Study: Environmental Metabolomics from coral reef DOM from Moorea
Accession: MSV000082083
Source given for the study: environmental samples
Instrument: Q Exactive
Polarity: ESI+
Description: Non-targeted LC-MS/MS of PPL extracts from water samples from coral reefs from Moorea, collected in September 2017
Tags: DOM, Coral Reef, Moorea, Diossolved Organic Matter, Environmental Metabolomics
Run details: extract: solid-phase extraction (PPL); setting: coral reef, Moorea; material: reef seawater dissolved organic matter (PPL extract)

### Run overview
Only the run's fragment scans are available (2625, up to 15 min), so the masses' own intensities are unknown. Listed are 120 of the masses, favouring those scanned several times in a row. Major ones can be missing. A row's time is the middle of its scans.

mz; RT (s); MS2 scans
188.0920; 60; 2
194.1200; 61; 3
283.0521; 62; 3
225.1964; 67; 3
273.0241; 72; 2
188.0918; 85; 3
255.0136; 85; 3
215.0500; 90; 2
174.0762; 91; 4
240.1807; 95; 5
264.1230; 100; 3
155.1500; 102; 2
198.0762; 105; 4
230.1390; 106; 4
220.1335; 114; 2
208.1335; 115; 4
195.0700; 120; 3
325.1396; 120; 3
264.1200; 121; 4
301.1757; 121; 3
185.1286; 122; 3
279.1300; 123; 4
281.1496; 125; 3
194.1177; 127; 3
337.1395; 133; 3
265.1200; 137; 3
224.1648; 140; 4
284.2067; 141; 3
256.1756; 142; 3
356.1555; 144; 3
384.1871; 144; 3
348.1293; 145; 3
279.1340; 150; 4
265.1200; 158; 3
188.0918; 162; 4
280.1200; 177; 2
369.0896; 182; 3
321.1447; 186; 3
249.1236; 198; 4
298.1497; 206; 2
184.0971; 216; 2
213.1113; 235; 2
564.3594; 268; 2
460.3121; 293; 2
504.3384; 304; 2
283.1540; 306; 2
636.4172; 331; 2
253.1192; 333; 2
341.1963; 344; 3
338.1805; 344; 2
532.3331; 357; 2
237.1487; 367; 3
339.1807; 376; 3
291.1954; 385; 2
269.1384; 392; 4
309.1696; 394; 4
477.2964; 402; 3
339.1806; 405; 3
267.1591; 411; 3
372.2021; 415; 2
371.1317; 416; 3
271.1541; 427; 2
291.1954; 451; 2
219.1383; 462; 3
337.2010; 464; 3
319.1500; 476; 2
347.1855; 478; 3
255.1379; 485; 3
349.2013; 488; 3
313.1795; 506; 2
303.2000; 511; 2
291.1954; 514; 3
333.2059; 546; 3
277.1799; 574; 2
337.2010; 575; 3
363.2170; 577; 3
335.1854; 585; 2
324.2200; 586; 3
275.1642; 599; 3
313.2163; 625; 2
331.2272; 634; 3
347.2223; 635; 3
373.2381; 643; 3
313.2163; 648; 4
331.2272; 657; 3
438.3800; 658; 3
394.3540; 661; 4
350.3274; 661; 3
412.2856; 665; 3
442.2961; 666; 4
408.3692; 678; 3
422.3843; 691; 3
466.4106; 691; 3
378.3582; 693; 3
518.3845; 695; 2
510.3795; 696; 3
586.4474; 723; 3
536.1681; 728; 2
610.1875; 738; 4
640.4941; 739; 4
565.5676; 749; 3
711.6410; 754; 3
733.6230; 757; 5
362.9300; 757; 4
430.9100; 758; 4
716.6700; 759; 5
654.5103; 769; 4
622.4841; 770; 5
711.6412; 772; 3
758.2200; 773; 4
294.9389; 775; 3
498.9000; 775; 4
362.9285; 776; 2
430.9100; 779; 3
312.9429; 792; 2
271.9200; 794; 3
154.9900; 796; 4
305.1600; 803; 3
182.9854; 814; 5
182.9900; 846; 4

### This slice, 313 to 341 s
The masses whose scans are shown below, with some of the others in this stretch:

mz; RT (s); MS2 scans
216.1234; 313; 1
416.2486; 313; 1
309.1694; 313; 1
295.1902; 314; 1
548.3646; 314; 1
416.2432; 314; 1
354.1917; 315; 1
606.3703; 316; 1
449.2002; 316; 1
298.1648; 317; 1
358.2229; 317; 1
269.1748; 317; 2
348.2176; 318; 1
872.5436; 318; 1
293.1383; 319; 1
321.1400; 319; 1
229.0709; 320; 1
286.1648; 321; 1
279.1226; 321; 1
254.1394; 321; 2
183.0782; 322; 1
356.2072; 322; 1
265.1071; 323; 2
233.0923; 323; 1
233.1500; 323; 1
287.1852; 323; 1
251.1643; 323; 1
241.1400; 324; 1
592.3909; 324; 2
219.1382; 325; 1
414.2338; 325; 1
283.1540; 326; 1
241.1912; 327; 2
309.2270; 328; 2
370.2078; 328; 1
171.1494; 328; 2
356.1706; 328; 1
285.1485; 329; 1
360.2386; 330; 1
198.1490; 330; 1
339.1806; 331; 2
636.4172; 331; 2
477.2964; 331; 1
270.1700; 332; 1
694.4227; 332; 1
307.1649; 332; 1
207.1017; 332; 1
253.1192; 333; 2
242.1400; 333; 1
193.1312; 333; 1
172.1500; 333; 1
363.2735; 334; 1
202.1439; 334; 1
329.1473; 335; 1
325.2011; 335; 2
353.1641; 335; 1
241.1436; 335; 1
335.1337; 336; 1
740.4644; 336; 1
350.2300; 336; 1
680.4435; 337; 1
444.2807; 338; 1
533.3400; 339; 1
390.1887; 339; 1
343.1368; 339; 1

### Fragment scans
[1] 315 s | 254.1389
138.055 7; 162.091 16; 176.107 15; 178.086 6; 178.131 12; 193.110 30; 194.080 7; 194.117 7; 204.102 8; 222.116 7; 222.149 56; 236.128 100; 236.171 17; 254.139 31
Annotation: C13H20NO4+; most likely C13H19NO4 as [M+H]+. No structure assigned. (p = 0.85)

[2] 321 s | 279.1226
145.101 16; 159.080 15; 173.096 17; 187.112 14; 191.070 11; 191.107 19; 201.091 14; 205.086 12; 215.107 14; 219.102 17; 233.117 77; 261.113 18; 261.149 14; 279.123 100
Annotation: C15H19O5+; most likely C15H18O5 as [M+H]+. No structure assigned. (p = 0.81)

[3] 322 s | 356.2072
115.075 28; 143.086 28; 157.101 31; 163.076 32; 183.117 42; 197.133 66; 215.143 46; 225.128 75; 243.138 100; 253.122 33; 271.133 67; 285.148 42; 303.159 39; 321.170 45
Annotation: Composition C18H30NO6+; not identified further. (p = 1.00)

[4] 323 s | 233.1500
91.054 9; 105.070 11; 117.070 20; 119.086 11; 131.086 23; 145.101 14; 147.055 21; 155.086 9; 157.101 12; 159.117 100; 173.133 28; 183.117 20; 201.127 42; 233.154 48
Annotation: Formula: undetermined. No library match.

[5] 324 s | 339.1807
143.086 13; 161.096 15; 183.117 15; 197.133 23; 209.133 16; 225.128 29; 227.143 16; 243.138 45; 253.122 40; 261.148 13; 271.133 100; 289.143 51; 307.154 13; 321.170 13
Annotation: Composition C18H27O6+; not identified further. (p = 1.00)

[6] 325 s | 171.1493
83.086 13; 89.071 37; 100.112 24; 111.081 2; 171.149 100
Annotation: C9H19N2O+; most likely C9H18N2O as [M+H]+. No structure assigned. (p = 0.97).
Candidates for C9H18N2O [M+H]+, with the chance of each: 1-Cyclohexyl-3-ethylurea, CCNC(=O)NC1CCCCC1 0.12; 2-amino-N-cyclohexylpropanamide, CC(N)C(=O)NC1CCCCC1 0.07; none of these 0.81

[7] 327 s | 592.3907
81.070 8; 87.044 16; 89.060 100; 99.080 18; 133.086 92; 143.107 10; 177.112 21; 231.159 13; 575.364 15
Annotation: C26H58NO13+; most likely C26H54O13 as [M+NH4]+. No structure assigned. (p = 0.78). Class: Organooxygen compounds.
Candidates for C26H54O13 [M+NH4]+, with the chance of each: CCOCCOCCOCCOCCOCCOCCOCCOCCOCCOCCOCCOCCO 0.16; OCCOCCOCCOCCOCCOCCCCOCCOCCOCCOCCOCCOCCO 0.09; none of these 0.75

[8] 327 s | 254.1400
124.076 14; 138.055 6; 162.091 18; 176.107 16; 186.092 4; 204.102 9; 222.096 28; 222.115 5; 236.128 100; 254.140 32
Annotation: C13H20NO4+; most likely C13H19NO4 as [M+H]+. No structure assigned. (p = 0.97)

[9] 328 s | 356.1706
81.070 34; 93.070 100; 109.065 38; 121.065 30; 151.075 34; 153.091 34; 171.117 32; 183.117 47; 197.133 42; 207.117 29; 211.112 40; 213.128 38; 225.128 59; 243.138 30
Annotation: Neutral losses: C8H13NO5 to 153.091. Tentative composition C17H26NO7+. (p = 0.84)

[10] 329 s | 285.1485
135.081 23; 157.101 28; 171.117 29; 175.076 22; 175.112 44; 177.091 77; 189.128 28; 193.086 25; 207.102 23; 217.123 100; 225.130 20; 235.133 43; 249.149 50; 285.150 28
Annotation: Neutral losses: C6H6 to 207.102. Tentative composition C18H21O3+. (p = 0.83)

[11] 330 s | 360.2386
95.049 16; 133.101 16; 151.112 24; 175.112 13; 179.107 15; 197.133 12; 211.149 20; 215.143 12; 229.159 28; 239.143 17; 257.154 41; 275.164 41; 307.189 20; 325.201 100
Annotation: Neutral losses: H2O + NH3 to 325.201. C18H34NO6+; most likely C18H30O6 as [M+NH4]+. No structure assigned. This scan alone may not settle the call. (p = 0.81)

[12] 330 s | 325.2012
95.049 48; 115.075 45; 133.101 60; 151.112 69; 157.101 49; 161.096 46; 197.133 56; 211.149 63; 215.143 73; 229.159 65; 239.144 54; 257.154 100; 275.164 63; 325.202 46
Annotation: Composition C18H29O5+; not identified further. (p = 0.99)

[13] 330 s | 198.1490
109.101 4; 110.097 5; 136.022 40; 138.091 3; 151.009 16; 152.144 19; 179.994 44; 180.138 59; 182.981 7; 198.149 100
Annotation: Neutral losses: H2O to 180.138, CH2O2 to 152.144. Composition C11H20NO2+; not identified further.

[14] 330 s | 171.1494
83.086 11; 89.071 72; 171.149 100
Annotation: C9H19N2O+; most likely C9H18N2O as [M+H]+. No structure assigned. (p = 0.93).
Candidates for C9H18N2O [M+H]+, with the chance of each: 2-amino-N-cyclohexylpropanamide, CC(N)C(=O)NC1CCCCC1 0.04; 2-(methylamino)-N-(1-methylcyclopentyl)acetamide, CNCC(=O)NC1(C)CCCC1 0.04; 1-Cyclohexyl-3-ethylurea, CCNC(=O)NC1CCCCC1 0.04; none of these 0.88

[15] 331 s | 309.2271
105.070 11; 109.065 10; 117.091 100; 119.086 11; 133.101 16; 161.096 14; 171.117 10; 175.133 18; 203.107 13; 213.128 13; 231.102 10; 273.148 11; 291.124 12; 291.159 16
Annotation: C15H33O6+; most likely C15H32O6 as [M+H]+. No structure assigned. (p = 0.96)

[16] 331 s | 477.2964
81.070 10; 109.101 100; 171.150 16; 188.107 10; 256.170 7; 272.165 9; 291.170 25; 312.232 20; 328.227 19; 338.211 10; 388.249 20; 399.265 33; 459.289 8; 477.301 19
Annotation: C26H41N2O6+; most likely C26H40N2O6 as [M+H]+. No structure assigned. (p = 0.85)

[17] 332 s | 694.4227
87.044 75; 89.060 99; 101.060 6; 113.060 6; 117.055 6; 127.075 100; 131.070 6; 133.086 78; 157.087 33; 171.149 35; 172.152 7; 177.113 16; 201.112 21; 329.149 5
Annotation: Tentative composition C30H64NO16+. (p = 0.75)

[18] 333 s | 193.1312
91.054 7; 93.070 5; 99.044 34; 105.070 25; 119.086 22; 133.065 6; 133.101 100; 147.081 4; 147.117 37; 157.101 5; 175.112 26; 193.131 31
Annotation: Composition C9H18N2NaO+; not identified further. Another ion of the same compound would help confirm this. Some main peaks are unassigned, so the spectrum may be mixed.

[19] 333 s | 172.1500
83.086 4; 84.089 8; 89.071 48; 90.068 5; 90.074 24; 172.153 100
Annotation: Formula: undetermined. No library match.

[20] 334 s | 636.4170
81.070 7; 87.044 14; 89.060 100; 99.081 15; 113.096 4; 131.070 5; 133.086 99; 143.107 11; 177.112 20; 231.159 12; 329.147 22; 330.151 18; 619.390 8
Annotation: Composition C28H62NO14+; not identified further. (p = 0.99)

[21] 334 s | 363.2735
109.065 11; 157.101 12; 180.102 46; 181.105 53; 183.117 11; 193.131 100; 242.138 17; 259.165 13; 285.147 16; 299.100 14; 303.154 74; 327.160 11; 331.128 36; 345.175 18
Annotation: Tentative composition C18H36N4NaO2+. Another ion of the same compound would help confirm this. (p = 0.86)

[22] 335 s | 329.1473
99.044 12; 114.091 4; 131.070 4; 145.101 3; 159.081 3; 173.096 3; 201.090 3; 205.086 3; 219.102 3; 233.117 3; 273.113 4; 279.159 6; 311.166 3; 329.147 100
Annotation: C16H22N2NaO4+; most likely C16H22N2O4 as [M+Na]+. No structure assigned. (p = 0.87) Class: Carboxylic acids and derivatives. Another ion of the same compound would help confirm this.

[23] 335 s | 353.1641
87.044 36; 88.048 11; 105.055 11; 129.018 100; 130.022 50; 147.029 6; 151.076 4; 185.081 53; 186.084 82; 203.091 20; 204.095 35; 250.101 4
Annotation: Tentative composition C14H26NO9+. What was isolated is the M+1 isotope of that ion. (p = 0.62)

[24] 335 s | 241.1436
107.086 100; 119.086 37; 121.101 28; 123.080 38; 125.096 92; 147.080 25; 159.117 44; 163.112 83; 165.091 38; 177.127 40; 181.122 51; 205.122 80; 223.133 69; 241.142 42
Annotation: Neutral losses: H2O to 223.133, 2 H2O to 205.122, C2H4O2 to 181.122, CH2O2 + H2O to 177.127. C13H21O4+; most likely C13H20O4 as [M+H]+. No structure assigned. (p = 0.86)

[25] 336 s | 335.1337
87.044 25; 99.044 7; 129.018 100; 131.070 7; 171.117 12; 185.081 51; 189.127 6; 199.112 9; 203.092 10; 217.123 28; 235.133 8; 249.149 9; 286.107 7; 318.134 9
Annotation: Tentative composition C14H23O9+. (p = 0.54)

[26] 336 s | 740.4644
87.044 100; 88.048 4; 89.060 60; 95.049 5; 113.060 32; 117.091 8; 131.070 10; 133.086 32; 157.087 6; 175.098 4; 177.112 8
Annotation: Tentatively HO-PEG16-OH, OCCOCCOCCOCCOCCOCCOCCOCCOCCOCCOCCOCCOCCOCCOCCOCCO (C32H66O17, [M+NH4]+). (p = 0.60). Class: Organooxygen compounds.
Candidates for C32H66O17 [M+NH4]+, with the chance of each: HO-PEG16-OH, OCCOCCOCCOCCOCCOCCOCCOCCOCCOCCOCCOCCOCCOCCOCCOCCO 0.60; CCOC(O)COCCOCCOCCOCCOCCOCCOCCOCCOCCOCCOCCOCCOCCOCCO 0.05; none of these 0.35

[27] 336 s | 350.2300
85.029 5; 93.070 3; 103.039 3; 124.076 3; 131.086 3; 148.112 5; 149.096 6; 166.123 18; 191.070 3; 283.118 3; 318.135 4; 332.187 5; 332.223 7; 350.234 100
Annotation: Small ions: 166.123 C10H16NO+, 149.096 C10H13O+, 148.112 C10H14N+, 124.076 C7H10NO+, 85.029 C4H5O2+. Formula: undetermined. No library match.

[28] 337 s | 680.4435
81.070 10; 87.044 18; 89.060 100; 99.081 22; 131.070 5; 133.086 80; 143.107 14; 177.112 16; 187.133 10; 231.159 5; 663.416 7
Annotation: Tentatively OCCOCCOCCOCCOCCOCCOCCCCOCCOCCOCCOCCOCCOCCOCCO or a related isomer (C30H62O15, [M+NH4]+). (p = 0.52) Class: Organooxygen compounds.

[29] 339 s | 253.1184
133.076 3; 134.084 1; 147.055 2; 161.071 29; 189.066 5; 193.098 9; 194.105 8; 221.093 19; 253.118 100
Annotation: C12H17N2O4+; most likely C12H16N2O4 as [M+H]+. No structure assigned. (p = 0.99).
Candidates for C12H16N2O4 [M+H]+, with the chance of each: methyl 3-[5-(3-methoxy-3-oxopropyl)pyrazin-2-yl]propanoate, COC(=O)CCc1cnc(CCC(=O)OC)cn1 0.11; none of these 0.89

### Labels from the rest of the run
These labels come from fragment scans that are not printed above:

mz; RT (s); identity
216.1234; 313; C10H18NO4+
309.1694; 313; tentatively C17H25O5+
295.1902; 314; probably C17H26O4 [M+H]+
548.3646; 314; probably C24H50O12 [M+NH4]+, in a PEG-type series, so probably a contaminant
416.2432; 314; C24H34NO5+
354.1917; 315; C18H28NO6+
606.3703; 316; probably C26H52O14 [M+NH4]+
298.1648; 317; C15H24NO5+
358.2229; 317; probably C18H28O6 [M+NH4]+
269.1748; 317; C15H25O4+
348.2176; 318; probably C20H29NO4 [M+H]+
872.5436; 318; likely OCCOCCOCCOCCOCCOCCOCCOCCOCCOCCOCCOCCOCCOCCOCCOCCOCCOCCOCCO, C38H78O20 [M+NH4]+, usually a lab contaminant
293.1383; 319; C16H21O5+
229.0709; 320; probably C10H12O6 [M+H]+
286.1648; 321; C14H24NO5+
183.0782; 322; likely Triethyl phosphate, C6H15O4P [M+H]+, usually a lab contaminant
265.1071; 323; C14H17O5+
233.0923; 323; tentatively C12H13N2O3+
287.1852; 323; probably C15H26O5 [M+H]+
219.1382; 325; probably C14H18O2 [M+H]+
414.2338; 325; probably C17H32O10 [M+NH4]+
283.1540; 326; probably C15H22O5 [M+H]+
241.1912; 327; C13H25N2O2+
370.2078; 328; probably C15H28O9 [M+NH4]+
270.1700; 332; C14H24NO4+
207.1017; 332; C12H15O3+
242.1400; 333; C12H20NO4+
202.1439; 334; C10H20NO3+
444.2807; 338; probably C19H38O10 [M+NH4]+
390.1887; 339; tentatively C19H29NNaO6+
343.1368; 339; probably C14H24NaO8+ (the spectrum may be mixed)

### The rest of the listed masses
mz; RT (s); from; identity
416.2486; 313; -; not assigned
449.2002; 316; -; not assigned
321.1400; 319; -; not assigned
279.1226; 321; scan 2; probably C15H18O5 [M+H]+
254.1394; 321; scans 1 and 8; probably C13H19NO4 [M+H]+
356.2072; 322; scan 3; C18H30NO6+
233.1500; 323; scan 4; not assigned
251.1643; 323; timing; probably [M+H-2H2O]+ of the molecule that gives 287.1852 (C15H26O5)
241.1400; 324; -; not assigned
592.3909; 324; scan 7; probably C26H54O13 [M+NH4]+, in a PEG-type series, so probably a contaminant
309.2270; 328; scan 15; probably C15H32O6 [M+H]+
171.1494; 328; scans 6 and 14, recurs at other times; probably C9H18N2O [M+H]+ (perhaps background, or a peak's tail)
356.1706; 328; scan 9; tentatively C17H26NO7+
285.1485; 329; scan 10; tentatively C18H21O3+
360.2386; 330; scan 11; probably C18H30O6 [M+NH4]+
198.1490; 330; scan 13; probably C11H20NO2+
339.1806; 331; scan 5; C18H27O6+
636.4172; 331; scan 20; C28H62NO14+, in a PEG-type series, so probably a contaminant
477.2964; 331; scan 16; probably C26H40N2O6 [M+H]+
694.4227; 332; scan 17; tentatively C30H64NO16+
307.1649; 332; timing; probably [M+H]+ of the molecule that gives 329.1473 (C16H22N2O4)
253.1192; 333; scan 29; probably C12H16N2O4 [M+H]+
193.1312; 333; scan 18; probably C9H18N2NaO+ (the spectrum may be mixed)
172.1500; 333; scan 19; not assigned
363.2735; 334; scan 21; tentatively C18H36N4NaO2+
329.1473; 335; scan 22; probably C16H22N2O4 [M+Na]+
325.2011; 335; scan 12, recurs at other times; C18H29O5+ (perhaps background, or a peak's tail)
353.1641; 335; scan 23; perhaps an isotope peak of C14H26NO9+
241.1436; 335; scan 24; probably C13H20O4 [M+H]+
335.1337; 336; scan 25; tentatively C14H23O9+
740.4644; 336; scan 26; tentatively HO-PEG16-OH, C32H66O17 [M+NH4]+, usually a lab contaminant
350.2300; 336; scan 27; not assigned
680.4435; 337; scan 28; tentatively OCCOCCOCCOCCOCCOCCOCCCCOCCOCCOCCOCCOCCOCCOCCO or an isomer, C30H62O15 [M+NH4]+, usually a lab contaminant
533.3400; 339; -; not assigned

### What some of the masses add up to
- At 323 s, 2 masses probably come from one molecule, C15H26O5: 287.1852 [M+H]+ and 251.1643 [M+H-2H2O]+.
- At 335 s, 2 masses probably come from one molecule, C16H22N2O4: 329.1473 [M+Na]+ and 307.1649 [M+H]+.